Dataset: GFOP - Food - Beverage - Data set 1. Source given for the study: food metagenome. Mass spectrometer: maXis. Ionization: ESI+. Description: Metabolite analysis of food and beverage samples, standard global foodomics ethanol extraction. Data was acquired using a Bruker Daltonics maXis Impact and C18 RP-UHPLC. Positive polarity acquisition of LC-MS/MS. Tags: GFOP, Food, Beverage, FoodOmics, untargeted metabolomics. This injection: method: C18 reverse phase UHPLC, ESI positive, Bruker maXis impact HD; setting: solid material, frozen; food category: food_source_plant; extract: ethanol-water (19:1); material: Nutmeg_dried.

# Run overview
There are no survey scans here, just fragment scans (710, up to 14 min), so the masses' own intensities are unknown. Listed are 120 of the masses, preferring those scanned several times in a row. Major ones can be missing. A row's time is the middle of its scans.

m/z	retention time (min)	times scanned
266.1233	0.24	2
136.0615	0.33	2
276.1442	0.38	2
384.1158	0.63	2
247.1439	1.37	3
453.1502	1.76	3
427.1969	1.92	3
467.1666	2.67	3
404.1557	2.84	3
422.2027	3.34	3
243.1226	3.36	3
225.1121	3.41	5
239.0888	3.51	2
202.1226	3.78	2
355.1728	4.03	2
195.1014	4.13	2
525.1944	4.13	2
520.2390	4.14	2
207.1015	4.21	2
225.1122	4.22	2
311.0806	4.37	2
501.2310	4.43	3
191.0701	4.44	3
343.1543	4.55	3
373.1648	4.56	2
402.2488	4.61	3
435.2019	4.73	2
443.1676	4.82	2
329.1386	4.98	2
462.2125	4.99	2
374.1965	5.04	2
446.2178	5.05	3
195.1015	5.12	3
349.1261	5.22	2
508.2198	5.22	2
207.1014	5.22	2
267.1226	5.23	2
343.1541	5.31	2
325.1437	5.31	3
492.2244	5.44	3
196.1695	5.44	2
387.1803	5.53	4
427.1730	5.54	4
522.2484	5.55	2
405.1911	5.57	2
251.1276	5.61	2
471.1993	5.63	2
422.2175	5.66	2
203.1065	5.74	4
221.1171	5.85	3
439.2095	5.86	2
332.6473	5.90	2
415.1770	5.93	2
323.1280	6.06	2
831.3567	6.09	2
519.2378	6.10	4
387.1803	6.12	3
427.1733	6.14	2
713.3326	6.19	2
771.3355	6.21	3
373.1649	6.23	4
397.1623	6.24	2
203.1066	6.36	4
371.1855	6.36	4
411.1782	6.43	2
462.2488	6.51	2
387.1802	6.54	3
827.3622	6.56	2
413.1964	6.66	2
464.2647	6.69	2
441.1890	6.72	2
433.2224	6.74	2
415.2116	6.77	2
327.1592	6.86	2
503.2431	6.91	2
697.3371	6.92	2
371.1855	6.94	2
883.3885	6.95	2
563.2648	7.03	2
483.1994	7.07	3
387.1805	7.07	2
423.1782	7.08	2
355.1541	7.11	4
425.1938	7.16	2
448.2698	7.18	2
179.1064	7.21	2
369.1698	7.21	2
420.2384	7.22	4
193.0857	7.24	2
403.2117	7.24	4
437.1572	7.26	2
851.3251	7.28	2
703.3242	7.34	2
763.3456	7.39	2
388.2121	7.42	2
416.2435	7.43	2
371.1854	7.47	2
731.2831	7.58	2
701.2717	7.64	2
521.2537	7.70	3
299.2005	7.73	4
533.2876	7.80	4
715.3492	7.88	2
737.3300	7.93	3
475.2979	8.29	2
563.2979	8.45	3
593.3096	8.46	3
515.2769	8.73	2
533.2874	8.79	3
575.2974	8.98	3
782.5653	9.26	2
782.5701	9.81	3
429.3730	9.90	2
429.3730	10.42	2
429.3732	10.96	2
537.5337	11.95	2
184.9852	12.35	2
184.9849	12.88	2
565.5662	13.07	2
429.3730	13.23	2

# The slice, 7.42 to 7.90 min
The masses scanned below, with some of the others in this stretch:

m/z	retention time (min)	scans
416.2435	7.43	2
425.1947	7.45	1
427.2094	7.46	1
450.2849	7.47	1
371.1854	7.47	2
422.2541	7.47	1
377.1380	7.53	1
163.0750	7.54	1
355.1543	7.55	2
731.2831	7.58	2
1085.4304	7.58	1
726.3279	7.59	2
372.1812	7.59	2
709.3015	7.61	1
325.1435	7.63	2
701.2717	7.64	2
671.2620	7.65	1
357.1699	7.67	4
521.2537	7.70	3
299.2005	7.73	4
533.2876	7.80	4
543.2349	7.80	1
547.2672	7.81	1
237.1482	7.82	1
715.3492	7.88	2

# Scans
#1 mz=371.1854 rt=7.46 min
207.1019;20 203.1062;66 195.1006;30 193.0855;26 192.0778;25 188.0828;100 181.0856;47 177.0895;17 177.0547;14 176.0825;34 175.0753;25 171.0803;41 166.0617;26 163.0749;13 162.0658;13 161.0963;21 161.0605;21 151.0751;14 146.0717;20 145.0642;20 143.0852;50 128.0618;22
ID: Ion formula C22H27O5+; adduct and structure open. Estimated probability 1.00. Class: 2-arylbenzofuran flavonoids.
Annotated peaks: m/z 128.0618 C10H8+•; m/z 143.0852 C11H11+; m/z 145.0642 C10H9O+; m/z 146.0717 C10H10O+•; m/z 151.0751 C9H11O2+; m/z 161.0963 C11H13O+; m/z 163.0749 C10H11O2+; m/z 166.0617 C9H10O3+•; m/z 171.0803 C12H11O+; m/z 175.0753 C11H11O2+; m/z 176.0825 C11H12O2+•; m/z 177.0547 C10H9O3+; m/z 181.0856 C10H13O3+; m/z 188.0828 C12H12O2+•; m/z 192.0778 C11H12O3+•; m/z 193.0855 C11H13O3+; m/z 195.1006 C11H15O3+; m/z 203.1062 C13H15O2+; m/z 207.1019 C12H15O3+

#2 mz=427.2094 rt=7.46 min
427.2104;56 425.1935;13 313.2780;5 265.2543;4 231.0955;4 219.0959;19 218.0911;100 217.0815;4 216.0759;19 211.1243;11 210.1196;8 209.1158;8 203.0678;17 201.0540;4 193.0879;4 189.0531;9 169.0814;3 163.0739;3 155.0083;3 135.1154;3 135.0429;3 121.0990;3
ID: Ion formula probably C23H32NaO6+. Estimated probability 0.53.
Annotated peaks: m/z 203.0678 C10H12NaO3+; m/z 216.0759 C11H13NaO3+•; m/z 218.0911 C11H15NaO3+•; m/z 427.2104 precursor

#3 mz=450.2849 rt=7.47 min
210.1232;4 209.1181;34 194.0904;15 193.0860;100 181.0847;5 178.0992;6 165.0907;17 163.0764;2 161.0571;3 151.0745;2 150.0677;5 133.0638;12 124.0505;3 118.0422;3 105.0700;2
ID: Ion formula probably C25H40NO6+. Estimated probability 0.90.
Annotated peaks: m/z 133.0638 C9H9O+; m/z 165.0907 C10H13O2+; m/z 193.0860 C11H13O3+

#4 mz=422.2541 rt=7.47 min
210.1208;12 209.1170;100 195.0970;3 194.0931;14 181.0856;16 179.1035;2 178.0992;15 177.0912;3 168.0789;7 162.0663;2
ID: Ion formula C23H36NO6+; adduct and structure open. Estimated probability 0.97.
Annotated peaks: m/z 178.0992 C11H14O2+•; m/z 181.0856 C10H13O3+; m/z 194.0931 C11H14O3+•; m/z 209.1170 C12H17O3+

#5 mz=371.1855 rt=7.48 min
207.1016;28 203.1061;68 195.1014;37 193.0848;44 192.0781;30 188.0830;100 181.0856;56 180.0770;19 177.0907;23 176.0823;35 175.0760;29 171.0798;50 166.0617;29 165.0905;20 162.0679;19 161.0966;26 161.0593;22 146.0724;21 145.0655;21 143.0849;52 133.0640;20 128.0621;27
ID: Ion formula C22H27O5+; adduct and structure open. Estimated probability 1.00. Class: 2-arylbenzofuran flavonoids.
Annotated peaks: m/z 128.0621 C10H8+•; m/z 133.0640 C9H9O+; m/z 143.0849 C11H11+; m/z 145.0655 C10H9O+; m/z 146.0724 C10H10O+•; m/z 161.0593 C10H9O2+; m/z 161.0966 C11H13O+; m/z 162.0679 C10H10O2+•; m/z 165.0905 C10H13O2+; m/z 166.0617 C9H10O3+•; m/z 171.0798 C12H11O+; m/z 175.0760 C11H11O2+; m/z 176.0823 C11H12O2+•; m/z 177.0907 C11H13O2+; m/z 180.0770 C10H12O3+•; m/z 181.0856 C10H13O3+; m/z 188.0830 C12H12O2+•; m/z 192.0781 C11H12O3+•; m/z 193.0848 C11H13O3+; m/z 195.1014 C11H15O3+; m/z 203.1061 C13H15O2+; m/z 207.1016 C12H15O3+

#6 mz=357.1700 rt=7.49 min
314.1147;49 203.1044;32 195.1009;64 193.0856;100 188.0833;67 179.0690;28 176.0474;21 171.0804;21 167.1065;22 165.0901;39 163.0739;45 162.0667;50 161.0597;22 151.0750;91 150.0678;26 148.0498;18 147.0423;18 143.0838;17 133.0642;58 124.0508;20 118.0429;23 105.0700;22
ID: Ion formula C21H25O5+; adduct and structure open. Estimated probability 1.00.
Candidates for C21H26O6 [M+H-H2O]+, with the chance of each: C=CCc1cc(OC)c(OC(C)C(O)c2ccc(O)c(OC)c2)c(OC)c1 0.20; something else 0.80
Annotated peaks: m/z 105.0700 C8H9+; m/z 124.0508 C7H8O2+•; m/z 133.0642 C9H9O+; m/z 150.0678 C9H10O2+•; m/z 151.0750 C9H11O2+; m/z 161.0597 C10H9O2+; m/z 162.0667 C10H10O2+•; m/z 165.0901 C10H13O2+; m/z 167.1065 C10H15O2+; m/z 171.0804 C12H11O+; m/z 176.0474 C10H8O3+•; m/z 188.0833 C12H12O2+•; m/z 193.0856 C11H13O3+; m/z 195.1009 C11H15O3+; m/z 314.1147 C18H18O5+•

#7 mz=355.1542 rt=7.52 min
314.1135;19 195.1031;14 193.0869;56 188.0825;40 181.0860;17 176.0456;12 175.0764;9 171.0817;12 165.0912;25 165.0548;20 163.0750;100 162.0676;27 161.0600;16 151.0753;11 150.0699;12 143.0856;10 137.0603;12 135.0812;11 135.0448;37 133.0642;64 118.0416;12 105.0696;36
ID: Ion formula C21H23O5+; adduct and structure open. Estimated probability 0.98.
Candidates, with the chance of each: CC=Cc1cc(OC)c2c(c1)C(C)C(c1cc(OC)c3c(c1)OCO3)O2 as [M+H]+ 0.07; C=CCc1cc(OC)c(OC(C)C(O)c2ccc3c(c2)OCO3)c(OC)c1 as [M+H-H2O]+ 0.05; something else 0.88
Annotated peaks: m/z 105.0696 C8H9+; m/z 118.0416 C8H6O+•; m/z 133.0642 C9H9O+; m/z 135.0448 C8H7O2+; m/z 135.0812 C9H11O+; m/z 137.0603 C8H9O2+; m/z 143.0856 C11H11+; m/z 151.0753 C9H11O2+; m/z 161.0600 C10H9O2+; m/z 162.0676 C10H10O2+•; m/z 163.0750 C10H11O2+; m/z 165.0548 C9H9O3+; m/z 165.0912 C10H13O2+; m/z 176.0456 C10H8O3+•; m/z 181.0860 C10H13O3+; m/z 188.0825 C12H12O2+•; m/z 314.1135 C18H18O5+•

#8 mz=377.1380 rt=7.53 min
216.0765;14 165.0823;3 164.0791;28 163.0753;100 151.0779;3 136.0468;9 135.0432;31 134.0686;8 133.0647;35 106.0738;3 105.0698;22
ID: Ion formula C21H22NaO5+; adduct and structure open. Another ion of the same compound would help confirm this. Estimated probability 0.91.
Annotated peaks: m/z 105.0698 C8H9+; m/z 133.0647 C9H9O+; m/z 135.0432 C8H7O2+; m/z 163.0753 C10H11O2+

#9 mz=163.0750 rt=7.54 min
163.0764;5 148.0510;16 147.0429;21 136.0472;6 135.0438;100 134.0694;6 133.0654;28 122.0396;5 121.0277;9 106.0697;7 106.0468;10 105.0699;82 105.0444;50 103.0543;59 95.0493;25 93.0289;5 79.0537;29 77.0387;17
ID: Ion formula C10H11O2+; adduct and structure open. Possibly formed in the source. Estimated probability 1.00.
Annotated peaks: m/z 77.0387 C6H5+; m/z 79.0537 C6H7+; m/z 95.0493 C6H7O+; m/z 103.0543 C8H7+; m/z 105.0699 C8H9+; m/z 121.0277 C7H5O2+; m/z 133.0654 C9H9O+; m/z 135.0438 C8H7O2+; m/z 147.0429 C9H7O2+; m/z 148.0510 C9H8O2+•; m/z 163.0764 precursor

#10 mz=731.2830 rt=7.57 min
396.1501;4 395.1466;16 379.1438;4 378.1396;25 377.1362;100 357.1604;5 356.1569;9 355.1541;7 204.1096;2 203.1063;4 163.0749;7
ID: Ion formula C42H44NaO10+; adduct and structure open. Estimated probability 0.94.
Annotated peaks: m/z 163.0749 C10H11O2+; m/z 355.1541 C21H23O5+; m/z 377.1362 C21H22NaO5+; m/z 395.1466 C21H24NaO6+

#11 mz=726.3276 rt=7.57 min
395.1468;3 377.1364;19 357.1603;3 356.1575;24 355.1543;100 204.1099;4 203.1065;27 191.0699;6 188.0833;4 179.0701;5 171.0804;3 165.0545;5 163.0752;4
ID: [2M+NH4]+ of C21H22O5; best candidate, uncertain: CC=Cc1cc(OC)c2c(c1)C(C)C(c1cc(OC)c3c(c1)OCO3)O2. Another ion of the same compound would help confirm this. Estimated probability 0.64.
Annotated peaks: m/z 163.0752 C10H11O2+; m/z 165.0545 C9H9O3+; m/z 179.0701 C10H11O3+; m/z 191.0699 C11H11O3+; m/z 203.1065 C13H15O2+; m/z 355.1543 C21H23O5+; m/z 377.1364 C23H21O5+

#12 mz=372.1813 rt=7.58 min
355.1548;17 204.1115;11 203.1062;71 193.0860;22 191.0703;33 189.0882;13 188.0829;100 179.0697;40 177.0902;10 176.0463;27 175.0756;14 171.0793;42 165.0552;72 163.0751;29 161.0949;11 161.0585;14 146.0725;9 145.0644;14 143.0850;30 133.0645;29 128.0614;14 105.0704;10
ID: Elutes with scan 11, and together they fit one molecule, C21H22O5, as [2M+NH4]+ there and [M+NH4]+ here. Likely CC=Cc1cc(OC)c2c(c1)C(C)C(c1cc(OC)c3c(c1)OCO3)O2 (C21H22O5, [M+NH4]+). Estimated probability 0.71. Class: 2-arylbenzofuran flavonoids.
Candidates for C21H22O5 [M+NH4]+, with the chance of each: CC=Cc1cc(OC)c2c(c1)C(C)C(c1cc(OC)c3c(c1)OCO3)O2 0.71; something else 0.29
Annotated peaks: m/z 105.0704 C8H9+; m/z 128.0614 C10H8+•; m/z 133.0645 C9H9O+; m/z 143.0850 C11H11+; m/z 145.0644 C10H9O+; m/z 161.0585 C10H9O2+; m/z 163.0751 C10H11O2+; m/z 165.0552 C9H9O3+; m/z 175.0756 C11H11O2+; m/z 176.0463 C10H8O3+•; m/z 177.0902 C11H13O2+; m/z 179.0697 C10H11O3+; m/z 188.0829 C12H12O2+•; m/z 191.0703 C11H11O3+; m/z 193.0860 C11H13O3+; m/z 203.1062 C13H15O2+ (*C1Oc2c(OC)cc(C=CC)cc2C1C); m/z 355.1548 C21H23O5+

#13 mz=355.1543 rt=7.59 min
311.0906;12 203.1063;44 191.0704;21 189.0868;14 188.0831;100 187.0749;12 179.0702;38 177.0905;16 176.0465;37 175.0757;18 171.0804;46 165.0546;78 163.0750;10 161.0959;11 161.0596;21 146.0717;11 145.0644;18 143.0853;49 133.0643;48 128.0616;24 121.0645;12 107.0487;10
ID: Appears at about the same time as scan 12, and together they fit one molecule, C21H22O5, as [M+NH4]+ there and [M+H]+ here. [M+H]+ of C21H22O5; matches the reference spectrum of CC=Cc1cc(OC)c2c(c1)C(C)C(c1cc(OC)c3c(c1)OCO3)O2. A positional isomer or stereoisomer could give the same spectrum. Class: Phenylpropanoids and polyketides / 2-arylbenzofuran flavonoids.
Annotated peaks: m/z 107.0487 C7H7O+; m/z 121.0645 C8H9O+; m/z 133.0643 C9H9O+; m/z 143.0853 C11H11+; m/z 145.0644 C10H9O+; m/z 146.0717 C10H10O+•; m/z 161.0596 C10H9O2+; m/z 161.0959 C11H13O+; m/z 163.0750 C10H11O2+; m/z 165.0546 C9H9O3+; m/z 171.0804 C12H11O+; m/z 175.0757 C11H11O2+; m/z 176.0465 C10H8O3+•; m/z 177.0905 C11H13O2+; m/z 179.0702 C10H11O3+; m/z 188.0831 C12H12O2+•; m/z 191.0704 C11H11O3+; m/z 203.1063 C13H15O2+ (*C1Oc2c(OC)cc(C=CC)cc2C1C); m/z 311.0906 C18H15O5+

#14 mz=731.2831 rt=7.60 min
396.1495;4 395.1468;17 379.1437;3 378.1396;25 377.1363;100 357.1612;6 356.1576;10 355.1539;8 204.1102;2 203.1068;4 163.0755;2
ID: Elutes with scan 12, and together they fit one molecule, C21H22O5, as [M+NH4]+ there and [2M+Na]+ here. That would make the ion C42H44NaO10+.
Annotated peaks: m/z 355.1539 C21H23O5+; m/z 377.1363 C21H22NaO5+; m/z 395.1468 C21H24NaO6+

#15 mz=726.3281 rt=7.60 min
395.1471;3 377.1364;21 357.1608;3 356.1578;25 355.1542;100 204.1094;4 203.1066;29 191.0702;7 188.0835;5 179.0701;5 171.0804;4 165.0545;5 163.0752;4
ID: Appears at about the same time as scan 12, and the two masses fit one molecule, C21H22O5, as [M+NH4]+ there and [2M+NH4]+ here. [2M+NH4]+ of C21H22O5; best candidate, uncertain: CC=Cc1cc(OC)c2c(c1)C(C)C(c1cc(OC)c3c(c1)OCO3)O2. Another ion of the same compound would help confirm this. Estimated probability 0.64.
Annotated peaks: m/z 165.0545 C9H9O3+; m/z 179.0701 C10H11O3+; m/z 191.0702 C11H11O3+; m/z 203.1066 C13H15O2+; m/z 355.1542 C21H23O5+; m/z 377.1364 C23H21O5+

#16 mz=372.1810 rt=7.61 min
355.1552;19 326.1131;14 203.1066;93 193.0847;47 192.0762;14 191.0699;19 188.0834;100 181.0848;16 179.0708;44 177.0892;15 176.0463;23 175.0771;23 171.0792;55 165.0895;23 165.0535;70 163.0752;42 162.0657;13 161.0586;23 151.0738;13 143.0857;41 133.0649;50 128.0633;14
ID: Elutes with scan 11, and the two masses fit one molecule, C21H22O5, as [2M+NH4]+ there and [M+NH4]+ here. Likely CC=Cc1cc(OC)c2c(c1)C(C)C(c1cc(OC)c3c(c1)OCO3)O2 (C21H22O5, [M+NH4]+). Estimated probability 0.71. Class: 2-arylbenzofuran flavonoids.
Candidates for C21H22O5 [M+NH4]+, with the chance of each: CC=Cc1cc(OC)c2c(c1)C(C)C(c1cc(OC)c3c(c1)OCO3)O2 0.71; something else 0.29
Annotated peaks: m/z 133.0649 C9H9O+; m/z 143.0857 C11H11+; m/z 161.0586 C10H9O2+; m/z 163.0752 C10H11O2+; m/z 165.0535 C9H9O3+; m/z 176.0463 C10H8O3+•; m/z 179.0708 C10H11O3+; m/z 181.0848 C10H13O3+; m/z 188.0834 C12H12O2+•; m/z 191.0699 C11H11O3+; m/z 193.0847 C11H13O3+; m/z 203.1066 C13H15O2+ (*C1Oc2c(OC)cc(C=CC)cc2C1C)

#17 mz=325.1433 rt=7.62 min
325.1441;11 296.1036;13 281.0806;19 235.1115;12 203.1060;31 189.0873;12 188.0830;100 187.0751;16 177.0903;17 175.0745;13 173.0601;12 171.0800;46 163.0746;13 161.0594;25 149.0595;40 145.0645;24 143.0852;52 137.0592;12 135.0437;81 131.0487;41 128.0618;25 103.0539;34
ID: [M+H]+ of C20H20O4; best candidate, uncertain: Licarin, CC=Cc1cc(OC)c2c(c1)C(C)C(c1ccc3c(c1)OCO3)O2. Estimated probability 0.57.
Candidates for C20H20O4 [M+H]+, with the chance of each: Licarin, CC=Cc1cc(OC)c2c(c1)C(C)C(c1ccc3c(c1)OCO3)O2 0.57; CC=Cc1cc(OC)c2c(c1)C(C)C(c1ccc3cc1OCO3)O2 0.03; something else 0.40
Annotated peaks: m/z 103.0539 C8H7+; m/z 128.0618 C10H8+•; m/z 131.0487 C9H7O+; m/z 135.0437 C8H7O2+; m/z 137.0592 C8H9O2+; m/z 143.0852 C11H11+; m/z 145.0645 C10H9O+; m/z 149.0595 C9H9O2+; m/z 161.0594 C10H9O2+; m/z 163.0746 C10H11O2+; m/z 171.0800 C12H11O+; m/z 173.0601 C11H9O2+; m/z 175.0745 C11H11O2+; m/z 177.0903 C11H13O2+; m/z 187.0751 C12H11O2+; m/z 188.0830 C12H12O2+•; m/z 203.1060 C13H15O2+; m/z 235.1115 C17H15O+; m/z 281.0806 C17H13O4+; m/z 296.1036 C18H16O4+•; m/z 325.1441 precursor

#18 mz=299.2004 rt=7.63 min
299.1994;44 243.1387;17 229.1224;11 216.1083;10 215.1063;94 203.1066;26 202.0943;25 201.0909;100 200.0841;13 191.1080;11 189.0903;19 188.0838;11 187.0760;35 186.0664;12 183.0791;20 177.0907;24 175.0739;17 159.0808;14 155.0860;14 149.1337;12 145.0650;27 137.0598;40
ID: Ion formula C20H27O2+; adduct and structure open. Estimated probability 0.95.
Annotated peaks: m/z 137.0598 C8H9O2+; m/z 145.0650 C10H9O+; m/z 155.0860 C12H11+; m/z 159.0808 C11H11O+; m/z 177.0907 C11H13O2+; m/z 186.0664 C12H10O2+•; m/z 187.0760 C12H11O2+; m/z 188.0838 C12H12O2+•; m/z 189.0903 C12H13O2+; m/z 201.0909 C13H13O2+; m/z 203.1066 C13H15O2+; m/z 215.1063 C14H15O2+; m/z 229.1224 C15H17O2+; m/z 243.1387 C16H19O2+; m/z 299.1994 precursor

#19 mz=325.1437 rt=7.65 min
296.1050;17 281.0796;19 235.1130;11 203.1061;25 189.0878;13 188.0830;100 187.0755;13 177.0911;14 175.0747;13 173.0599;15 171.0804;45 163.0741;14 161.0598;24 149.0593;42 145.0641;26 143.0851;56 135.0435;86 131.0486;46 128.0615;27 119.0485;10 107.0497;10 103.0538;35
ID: [M+H]+ of C20H20O4; best candidate, uncertain: Licarin, CC=Cc1cc(OC)c2c(c1)C(C)C(c1ccc3c(c1)OCO3)O2. Estimated probability 0.57.
Candidates for C20H20O4 [M+H]+, with the chance of each: Licarin, CC=Cc1cc(OC)c2c(c1)C(C)C(c1ccc3c(c1)OCO3)O2 0.57; CC=Cc1cc(OC)c2c(c1)C(C)C(c1ccc3cc1OCO3)O2 0.03; something else 0.40
Annotated peaks: m/z 103.0538 C8H7+; m/z 107.0497 C7H7O+; m/z 119.0485 C8H7O+; m/z 128.0615 C10H8+•; m/z 131.0486 C9H7O+; m/z 135.0435 C8H7O2+; m/z 143.0851 C11H11+; m/z 145.0641 C10H9O+; m/z 149.0593 C9H9O2+; m/z 161.0598 C10H9O2+; m/z 171.0804 C12H11O+; m/z 173.0599 C11H9O2+; m/z 175.0747 C11H11O2+; m/z 177.0911 C11H13O2+; m/z 187.0755 C12H11O2+; m/z 188.0830 C12H12O2+•; m/z 203.1061 C13H15O2+; m/z 281.0796 C17H13O4+; m/z 296.1050 C18H16O4+•

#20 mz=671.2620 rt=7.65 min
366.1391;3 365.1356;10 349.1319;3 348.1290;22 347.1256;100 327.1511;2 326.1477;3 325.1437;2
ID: Elutes with scan 17, and the two masses fit one molecule, C20H20O4, as [M+H]+ there and [2M+Na]+ here. So this ion is probably C40H40NaO8+.
Annotated peaks: m/z 347.1256 C20H20NaO4+; m/z 365.1356 C20H22NaO5+

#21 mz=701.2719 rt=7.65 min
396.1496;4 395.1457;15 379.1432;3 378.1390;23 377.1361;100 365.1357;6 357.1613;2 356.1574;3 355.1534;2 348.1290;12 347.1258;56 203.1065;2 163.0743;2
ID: Ranked ion formulas (unconfirmed): C42H36F3N4O3+ 0.30.

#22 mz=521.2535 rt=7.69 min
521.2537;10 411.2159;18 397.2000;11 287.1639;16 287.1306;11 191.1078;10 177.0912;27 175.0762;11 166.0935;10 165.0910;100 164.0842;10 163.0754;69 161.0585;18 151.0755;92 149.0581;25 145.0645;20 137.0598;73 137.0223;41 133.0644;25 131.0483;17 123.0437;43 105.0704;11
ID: Likely formula C31H36O7 ([M+H]+, ion C31H37O7+). Estimated probability 0.83.
Annotated peaks: m/z 105.0704 C8H9+; m/z 123.0437 C7H7O2+; m/z 131.0483 C9H7O+; m/z 133.0644 C9H9O+; m/z 137.0223 C7H5O3+; m/z 137.0598 C8H9O2+; m/z 145.0645 C10H9O+; m/z 151.0755 C9H11O2+; m/z 163.0754 C10H11O2+; m/z 165.0910 C10H13O2+; m/z 177.0912 C11H13O2+; m/z 287.1639 C18H23O3+; m/z 397.2000 C24H29O5+; m/z 411.2159 C25H31O5+; m/z 521.2537 precursor

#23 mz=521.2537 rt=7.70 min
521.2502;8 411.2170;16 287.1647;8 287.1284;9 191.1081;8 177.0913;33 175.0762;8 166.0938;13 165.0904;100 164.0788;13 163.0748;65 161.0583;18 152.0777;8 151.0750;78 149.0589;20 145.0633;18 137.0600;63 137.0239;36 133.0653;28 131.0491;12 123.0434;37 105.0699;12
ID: Likely formula C31H36O7 ([M+H]+, ion C31H37O7+). Estimated probability 0.83.
Annotated peaks: m/z 105.0699 C8H9+; m/z 123.0434 C7H7O2+; m/z 131.0491 C9H7O+; m/z 133.0653 C9H9O+; m/z 137.0239 C7H5O3+; m/z 137.0600 C8H9O2+; m/z 149.0589 C9H9O2+; m/z 151.0750 C9H11O2+; m/z 163.0748 C10H11O2+; m/z 165.0904 C10H13O2+; m/z 177.0913 C11H13O2+; m/z 287.1284 C17H19O4+; m/z 287.1647 C18H23O3+; m/z 411.2170 C25H31O5+; m/z 521.2502 precursor

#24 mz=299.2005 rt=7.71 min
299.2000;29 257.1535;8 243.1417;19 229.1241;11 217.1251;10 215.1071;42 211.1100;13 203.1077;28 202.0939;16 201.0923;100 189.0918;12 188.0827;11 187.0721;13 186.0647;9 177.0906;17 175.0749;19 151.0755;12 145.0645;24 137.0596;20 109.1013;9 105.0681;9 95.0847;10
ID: Ion formula C20H27O2+; adduct and structure open. Another ion of the same compound would help confirm this.

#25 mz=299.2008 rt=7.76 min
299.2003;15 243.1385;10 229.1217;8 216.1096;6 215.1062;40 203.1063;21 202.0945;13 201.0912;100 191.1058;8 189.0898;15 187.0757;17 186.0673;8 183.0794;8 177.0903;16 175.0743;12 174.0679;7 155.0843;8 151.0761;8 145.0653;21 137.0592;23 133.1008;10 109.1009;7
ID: Ion formula C20H27O2+; adduct and structure open. Estimated probability 0.95.
Annotated peaks: m/z 109.1009 C8H13+; m/z 133.1008 C10H13+; m/z 137.0592 C8H9O2+; m/z 145.0653 C10H9O+; m/z 151.0761 C9H11O2+; m/z 175.0743 C11H11O2+; m/z 177.0903 C11H13O2+; m/z 183.0794 C13H11O+; m/z 187.0757 C12H11O2+; m/z 189.0898 C12H13O2+; m/z 191.1058 C12H15O2+; m/z 201.0912 C13H13O2+; m/z 203.1063 C13H15O2+; m/z 215.1062 C14H15O2+; m/z 229.1217 C15H17O2+; m/z 243.1385 C16H19O2+; m/z 299.2003 precursor

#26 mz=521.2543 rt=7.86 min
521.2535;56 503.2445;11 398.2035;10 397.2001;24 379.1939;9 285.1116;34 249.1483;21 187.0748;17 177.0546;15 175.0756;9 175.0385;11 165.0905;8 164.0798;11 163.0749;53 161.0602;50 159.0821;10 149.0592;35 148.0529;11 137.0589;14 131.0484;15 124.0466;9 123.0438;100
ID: Ion formula probably C31H37O7+. Estimated probability 0.69.
Annotated peaks: m/z 123.0438 C7H7O2+; m/z 131.0484 C9H7O+; m/z 137.0589 C8H9O2+; m/z 149.0592 C9H9O2+; m/z 161.0602 C10H9O2+; m/z 163.0749 C10H11O2+; m/z 165.0905 C10H13O2+; m/z 175.0385 C10H7O3+; m/z 175.0756 C11H11O2+; m/z 177.0546 C10H9O3+; m/z 187.0748 C12H11O2+; m/z 249.1483 C15H21O3+; m/z 285.1116 C17H17O4+; m/z 397.2001 C24H29O5+; m/z 521.2535 precursor

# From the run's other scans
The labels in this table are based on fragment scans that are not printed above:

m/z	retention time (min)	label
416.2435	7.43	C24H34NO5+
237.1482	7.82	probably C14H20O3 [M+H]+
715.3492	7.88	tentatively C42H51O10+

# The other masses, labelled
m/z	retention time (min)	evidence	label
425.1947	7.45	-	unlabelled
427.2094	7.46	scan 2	tentatively C23H32NaO6+
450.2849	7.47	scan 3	tentatively C25H40NO6+
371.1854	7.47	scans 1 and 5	C22H27O5+
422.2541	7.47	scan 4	C23H36NO6+
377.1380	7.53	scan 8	probably C21H22NaO5+
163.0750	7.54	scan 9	C10H11O2+
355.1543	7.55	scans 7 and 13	putatively CC=Cc1cc(OC)c2c(c1)C(C)C(c1cc(OC)c3c(c1)OCO3)O2, C21H22O5 [M+H]+
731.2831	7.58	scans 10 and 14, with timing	probably [2M+Na]+ of the molecule that gives 355.1543 (C21H22O5)
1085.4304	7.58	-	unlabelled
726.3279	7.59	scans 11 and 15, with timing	probably [2M+NH4]+ of the molecule that gives 355.1543 (C21H22O5)
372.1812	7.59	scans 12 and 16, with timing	probably [M+NH4]+ of the molecule that gives 355.1543 (C21H22O5)
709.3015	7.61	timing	probably [2M+H]+ of the molecule that gives 355.1543 (C21H22O5)
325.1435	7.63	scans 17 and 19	tentatively Licarin, C20H20O4 [M+H]+
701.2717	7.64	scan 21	unlabelled
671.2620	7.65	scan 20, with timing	probably [2M+Na]+ of the molecule that gives 325.1435 (tentatively Licarin)
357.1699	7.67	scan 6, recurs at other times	C21H25O5+ (perhaps background, or a peak's tail)
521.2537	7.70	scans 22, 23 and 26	probably C31H36O7 [M+H]+
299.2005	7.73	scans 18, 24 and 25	C20H27O2+
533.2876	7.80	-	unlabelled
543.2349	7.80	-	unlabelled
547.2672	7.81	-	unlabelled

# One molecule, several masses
- At 7.55 min, 5 masses probably come from one molecule, putatively CC=Cc1cc(OC)c2c(c1)C(C)C(c1cc(OC)c3c(c1)OCO3)O2 (C21H22O5): 355.1543 [M+H]+, 372.1812 [M+NH4]+, 709.3015 [2M+H]+, 731.2831 [2M+Na]+ and 726.3279 [2M+NH4]+.
- At 7.63 min, 2 masses probably come from one molecule, tentatively Licarin (C20H20O4): 325.1435 [M+H]+ and 671.2620 [2M+Na]+.